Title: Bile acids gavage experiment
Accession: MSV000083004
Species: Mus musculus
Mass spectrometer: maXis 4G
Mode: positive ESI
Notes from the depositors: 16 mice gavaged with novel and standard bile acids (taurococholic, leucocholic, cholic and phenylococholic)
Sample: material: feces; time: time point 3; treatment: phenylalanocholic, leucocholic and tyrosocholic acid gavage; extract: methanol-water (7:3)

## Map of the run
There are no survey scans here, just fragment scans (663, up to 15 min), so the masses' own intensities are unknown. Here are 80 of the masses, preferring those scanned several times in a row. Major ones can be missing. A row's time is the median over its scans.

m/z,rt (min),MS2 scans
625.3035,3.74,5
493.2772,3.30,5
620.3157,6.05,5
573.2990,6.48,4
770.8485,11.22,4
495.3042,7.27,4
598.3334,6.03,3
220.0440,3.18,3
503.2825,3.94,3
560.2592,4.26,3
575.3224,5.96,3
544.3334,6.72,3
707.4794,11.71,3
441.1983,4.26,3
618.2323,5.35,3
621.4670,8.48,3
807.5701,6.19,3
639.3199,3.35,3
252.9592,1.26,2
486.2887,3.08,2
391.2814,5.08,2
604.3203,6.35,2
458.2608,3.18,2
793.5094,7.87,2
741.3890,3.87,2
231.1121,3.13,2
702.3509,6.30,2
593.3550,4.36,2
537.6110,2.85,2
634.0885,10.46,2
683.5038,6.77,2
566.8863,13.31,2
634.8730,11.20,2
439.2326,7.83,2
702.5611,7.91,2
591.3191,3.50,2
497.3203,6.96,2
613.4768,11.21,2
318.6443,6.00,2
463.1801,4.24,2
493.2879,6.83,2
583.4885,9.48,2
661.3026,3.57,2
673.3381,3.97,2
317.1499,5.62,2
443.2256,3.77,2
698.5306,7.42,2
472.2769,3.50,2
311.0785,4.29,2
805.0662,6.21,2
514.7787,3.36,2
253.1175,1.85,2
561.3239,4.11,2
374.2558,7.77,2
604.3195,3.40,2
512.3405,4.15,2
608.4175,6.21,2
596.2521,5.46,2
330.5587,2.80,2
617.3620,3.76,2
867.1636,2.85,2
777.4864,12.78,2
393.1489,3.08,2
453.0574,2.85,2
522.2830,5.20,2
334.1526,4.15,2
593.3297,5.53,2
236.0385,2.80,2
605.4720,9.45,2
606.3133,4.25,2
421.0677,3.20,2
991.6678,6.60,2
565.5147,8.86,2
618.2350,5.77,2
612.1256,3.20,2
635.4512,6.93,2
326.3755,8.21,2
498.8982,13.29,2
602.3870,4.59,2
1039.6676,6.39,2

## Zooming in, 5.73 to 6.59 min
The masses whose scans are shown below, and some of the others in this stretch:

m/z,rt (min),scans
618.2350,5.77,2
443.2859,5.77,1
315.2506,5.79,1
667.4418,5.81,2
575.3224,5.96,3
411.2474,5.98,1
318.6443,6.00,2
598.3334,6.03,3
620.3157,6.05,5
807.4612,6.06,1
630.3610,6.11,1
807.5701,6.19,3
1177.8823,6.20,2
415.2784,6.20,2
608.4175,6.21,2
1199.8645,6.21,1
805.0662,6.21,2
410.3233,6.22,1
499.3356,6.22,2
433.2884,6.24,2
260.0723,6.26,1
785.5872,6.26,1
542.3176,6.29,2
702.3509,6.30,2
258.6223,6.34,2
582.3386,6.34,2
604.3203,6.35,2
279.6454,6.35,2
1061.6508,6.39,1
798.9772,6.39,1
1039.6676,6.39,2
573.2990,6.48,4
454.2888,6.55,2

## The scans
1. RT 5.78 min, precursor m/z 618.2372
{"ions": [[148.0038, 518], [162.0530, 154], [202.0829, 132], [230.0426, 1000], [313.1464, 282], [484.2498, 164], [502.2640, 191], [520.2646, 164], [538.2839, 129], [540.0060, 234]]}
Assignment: Ion C26H45NNaO10S2+, likely [M+Na]+ of C26H45NO10S2; structure open. A better scan would help confirm this. Estimated probability 0.72.
Assigned peaks:
- 162.0530 C7H9NNaO2+
- 538.2839 C26H45NNaO7S+
Structure candidates for C26H45NO10S2 [M+Na]+, most likely first:
- 3-Sulfocholyltaurine, CC(CCC(=O)NCCS(=O)(=O)O)C1CCC2C3C(O)CC4CC(OS(=O)(=O)O)CCC4(C)C3CC(O)C12C 7%
- CC(CCC(=O)NCCS(=O)(=O)O)C1C(O)CC2C3C(O)CC4CC(OS(=O)(=O)O)CCC4(C)C3CCC21C (in silico) 6%
- other 87%

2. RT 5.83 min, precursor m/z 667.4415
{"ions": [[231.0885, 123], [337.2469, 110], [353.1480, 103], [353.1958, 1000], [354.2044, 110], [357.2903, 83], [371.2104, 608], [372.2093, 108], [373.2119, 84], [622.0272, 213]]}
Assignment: No formula scored well. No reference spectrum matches.

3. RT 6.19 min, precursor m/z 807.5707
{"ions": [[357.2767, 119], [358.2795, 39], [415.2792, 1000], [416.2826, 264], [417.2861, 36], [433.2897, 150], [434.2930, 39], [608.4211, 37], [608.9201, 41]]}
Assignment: Ion formula C48H80NaO8+; adduct and structure open. A better scan would help confirm this.

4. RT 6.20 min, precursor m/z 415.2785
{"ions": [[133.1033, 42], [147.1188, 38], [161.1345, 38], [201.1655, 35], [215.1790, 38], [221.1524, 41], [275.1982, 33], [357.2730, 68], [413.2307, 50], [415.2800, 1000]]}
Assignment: Low-mass fragments fit 161.1345 C12H17+, 147.1188 C11H15+. No formula scored well. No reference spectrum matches.

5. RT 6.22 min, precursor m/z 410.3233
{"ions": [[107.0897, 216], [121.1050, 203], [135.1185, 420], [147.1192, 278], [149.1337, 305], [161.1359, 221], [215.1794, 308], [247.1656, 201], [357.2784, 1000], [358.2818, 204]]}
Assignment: Likely Deoxycholic acid, CC(CCC(=O)O)C1CCC2C3CCC4CC(O)CCC4(C)C3CC(O)C12C or a close isomer (C24H40O4, [M+NH4]+). Estimated probability 0.80.
Assigned peaks:
- 135.1185 C10H15+
- 149.1337 C11H17+
- 215.1794 C16H23+
- 357.2784 C24H37O2+
Structure candidates for C24H40O4 [M+NH4]+, most likely first:
- Deoxycholic acid, CC(CCC(=O)O)C1CCC2C3CCC4CC(O)CCC4(C)C3CC(O)C12C 39%
- Hyodeoxycholic acid, CC(CCC(=O)O)C1CCC2C3CC(O)C4CC(O)CCC4(C)C3CCC12C 8%
- ChenoDeoxyCholic acid, CC(CCC(=O)O)C1CCC2C3C(O)CC4CC(O)CCC4(C)C3CCC12C 8%
- CC(CCC(=O)O)C1CCC2C3CCC4CC(O)CCC4(C)C3C(O)CC12C 4%
- 11beta,12beta-Dihydroxy-5beta-cholan-24-oic Acid, CC(CCC(=O)O)C1CCC2C3CCC4CCCCC4(C)C3C(O)C(O)C12C 4%
- other 37%

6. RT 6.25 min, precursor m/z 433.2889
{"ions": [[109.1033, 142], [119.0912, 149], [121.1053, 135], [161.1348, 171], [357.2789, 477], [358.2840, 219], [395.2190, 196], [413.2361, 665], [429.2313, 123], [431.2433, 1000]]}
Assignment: Best ion formula, uncertain: C24H42NaO5+. Another ion of the same compound would help confirm this. Much of the strong signal is not assigned to this ion.

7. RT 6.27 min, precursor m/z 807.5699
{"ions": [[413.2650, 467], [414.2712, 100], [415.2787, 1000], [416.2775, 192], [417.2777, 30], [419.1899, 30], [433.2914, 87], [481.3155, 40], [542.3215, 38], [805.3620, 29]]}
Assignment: Elutes with scan 5, and together they fit one molecule, C24H40O4, as [M+NH4]+ there and [2M+Na]+ here. The ion is then C48H80NaO8+.

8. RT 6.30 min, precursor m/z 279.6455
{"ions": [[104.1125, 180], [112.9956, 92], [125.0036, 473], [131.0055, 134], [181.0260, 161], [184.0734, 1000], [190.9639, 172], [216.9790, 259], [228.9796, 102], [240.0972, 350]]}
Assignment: Likely inorganic or metal-containing ion. A better scan would help confirm this. Estimated probability 0.75.

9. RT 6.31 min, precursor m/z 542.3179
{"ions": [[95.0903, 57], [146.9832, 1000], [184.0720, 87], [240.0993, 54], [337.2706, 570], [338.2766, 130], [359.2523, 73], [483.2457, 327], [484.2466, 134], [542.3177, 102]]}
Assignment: Ion C26H50NNaO7P+, likely [M+Na]+ of C26H50NO7P; structure open. Estimated probability 0.96. Likely class: Glycerophospholipids.
Assigned peaks:
- 146.9832 C2H5NaO4P+
- 337.2706 C19H38NaO3+

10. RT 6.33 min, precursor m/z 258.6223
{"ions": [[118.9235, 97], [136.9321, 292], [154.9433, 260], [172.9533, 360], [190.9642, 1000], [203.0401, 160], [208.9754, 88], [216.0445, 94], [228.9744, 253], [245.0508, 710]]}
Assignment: Likely inorganic or metal-containing ion. A better scan would help confirm this. Estimated probability 0.72.

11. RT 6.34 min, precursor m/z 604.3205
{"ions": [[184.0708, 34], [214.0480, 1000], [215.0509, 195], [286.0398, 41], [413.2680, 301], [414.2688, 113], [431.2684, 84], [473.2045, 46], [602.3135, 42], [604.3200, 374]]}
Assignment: Best ion formula, uncertain: C34H47NNaO7+. Estimated probability 0.64.
Assigned peaks:
- 214.0480 C10H9NNaO3+
Structure candidates for C34H47NO7 [M+Na]+, most likely first:
- CC(CCC(=O)O)C1CCC2C3C(O)CC4CC(OC(=O)CC5C(=O)Nc6ccccc65)CCC4(C)C3CC(O)C12C (in silico) 23%
- other 77%

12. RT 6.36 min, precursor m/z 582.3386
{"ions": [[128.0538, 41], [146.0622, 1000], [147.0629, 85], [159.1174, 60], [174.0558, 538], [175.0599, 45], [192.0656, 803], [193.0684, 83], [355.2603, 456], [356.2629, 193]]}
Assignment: Ion C34H48NO7+, likely [M+H]+ of C34H47NO7; structure open. A better scan would help confirm this. Estimated probability 0.83.
Assigned peaks:
- 159.1174 C12H15+
- 174.0558 C10H8NO2+
- 192.0656 C10H10NO3+
Structure candidates for C34H47NO7 [M+H]+, most likely first:
- CC(CCC(=O)O)C1CCC2C3C(O)CC4CC(OC(=O)CC5C(=O)Nc6ccccc65)CCC4(C)C3CC(O)C12C (in silico) 15%
- other 85%

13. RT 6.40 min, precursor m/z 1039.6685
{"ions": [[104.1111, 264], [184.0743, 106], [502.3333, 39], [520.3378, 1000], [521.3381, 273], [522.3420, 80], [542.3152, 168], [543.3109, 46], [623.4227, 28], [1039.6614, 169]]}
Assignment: Best ion formula, uncertain: C52H101N2O14P2+. Much of the strong signal is not assigned to this ion.

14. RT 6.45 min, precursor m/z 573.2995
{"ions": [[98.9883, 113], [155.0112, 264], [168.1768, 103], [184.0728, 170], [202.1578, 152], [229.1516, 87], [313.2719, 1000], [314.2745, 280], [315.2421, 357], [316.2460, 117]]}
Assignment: Low-mass fragments fit 168.1768 C11H22N+. No formula scored well. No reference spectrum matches.

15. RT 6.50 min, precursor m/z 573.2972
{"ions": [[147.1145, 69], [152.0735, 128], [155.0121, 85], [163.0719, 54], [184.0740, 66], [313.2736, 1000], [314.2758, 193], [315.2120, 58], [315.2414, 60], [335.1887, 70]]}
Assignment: Tentatively the lipid LPI 16:0 (C25H49O12P, [M+H]+). Estimated probability 0.68.
Assigned peaks:
- 155.0121 C3H8O5P+
- 313.2736 C19H37O3+

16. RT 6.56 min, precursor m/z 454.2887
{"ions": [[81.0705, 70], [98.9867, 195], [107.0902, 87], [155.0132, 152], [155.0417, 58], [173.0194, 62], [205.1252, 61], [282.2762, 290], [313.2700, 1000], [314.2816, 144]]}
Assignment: Ion formula C21H45NO7P+; adduct and structure open. A better scan would help confirm this.

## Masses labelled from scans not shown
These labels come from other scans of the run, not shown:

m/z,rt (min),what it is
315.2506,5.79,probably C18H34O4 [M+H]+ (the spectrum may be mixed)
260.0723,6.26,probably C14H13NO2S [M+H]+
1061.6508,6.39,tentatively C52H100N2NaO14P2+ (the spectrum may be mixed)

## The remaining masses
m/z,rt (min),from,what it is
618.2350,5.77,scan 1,probably C26H45NO10S2 [M+Na]+
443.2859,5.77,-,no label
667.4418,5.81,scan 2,no label
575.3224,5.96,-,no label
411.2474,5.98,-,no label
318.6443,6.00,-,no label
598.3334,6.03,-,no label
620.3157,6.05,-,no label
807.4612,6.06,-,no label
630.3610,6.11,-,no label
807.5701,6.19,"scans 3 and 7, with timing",probably [2M+Na]+ of the molecule that gives 410.3233 (likely Deoxycholic acid or an isomer)
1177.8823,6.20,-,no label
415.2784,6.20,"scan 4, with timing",probably [M+Na]+ of the molecule that gives 410.3233 (likely Deoxycholic acid or an isomer)
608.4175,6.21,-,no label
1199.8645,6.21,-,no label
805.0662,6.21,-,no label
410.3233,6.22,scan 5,"likely Deoxycholic acid or an isomer, C24H40O4 [M+NH4]+"
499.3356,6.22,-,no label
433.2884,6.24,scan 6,tentatively C24H42NaO5+ (the spectrum may be mixed)
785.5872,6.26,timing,probably [2M+H]+ of the molecule that gives 410.3233 (likely Deoxycholic acid or an isomer)
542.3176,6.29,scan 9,probably C26H50NO7P [M+Na]+
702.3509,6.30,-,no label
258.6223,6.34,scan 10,probably an inorganic or metal-containing ion
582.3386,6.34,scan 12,probably C34H47NO7 [M+H]+
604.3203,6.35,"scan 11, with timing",probably [M+Na]+ of the molecule that gives 582.3386 (C34H47NO7)
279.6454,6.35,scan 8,probably an inorganic or metal-containing ion
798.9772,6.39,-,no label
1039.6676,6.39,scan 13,tentatively C52H101N2O14P2+ (the spectrum may be mixed)
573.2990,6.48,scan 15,"tentatively LPI 16:0, C25H49O12P [M+H]+"
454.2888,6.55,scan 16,probably C21H45NO7P+

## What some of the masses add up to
- At 6.22 min, 4 masses probably come from one molecule, likely Deoxycholic acid or an isomer (C24H40O4): 410.3233 [M+NH4]+, 415.2784 [M+Na]+, 785.5872 [2M+H]+ and 807.5701 [2M+Na]+.
- At 6.34 min, 2 masses probably come from one molecule, C34H47NO7: 582.3386 [M+H]+ and 604.3203 [M+Na]+.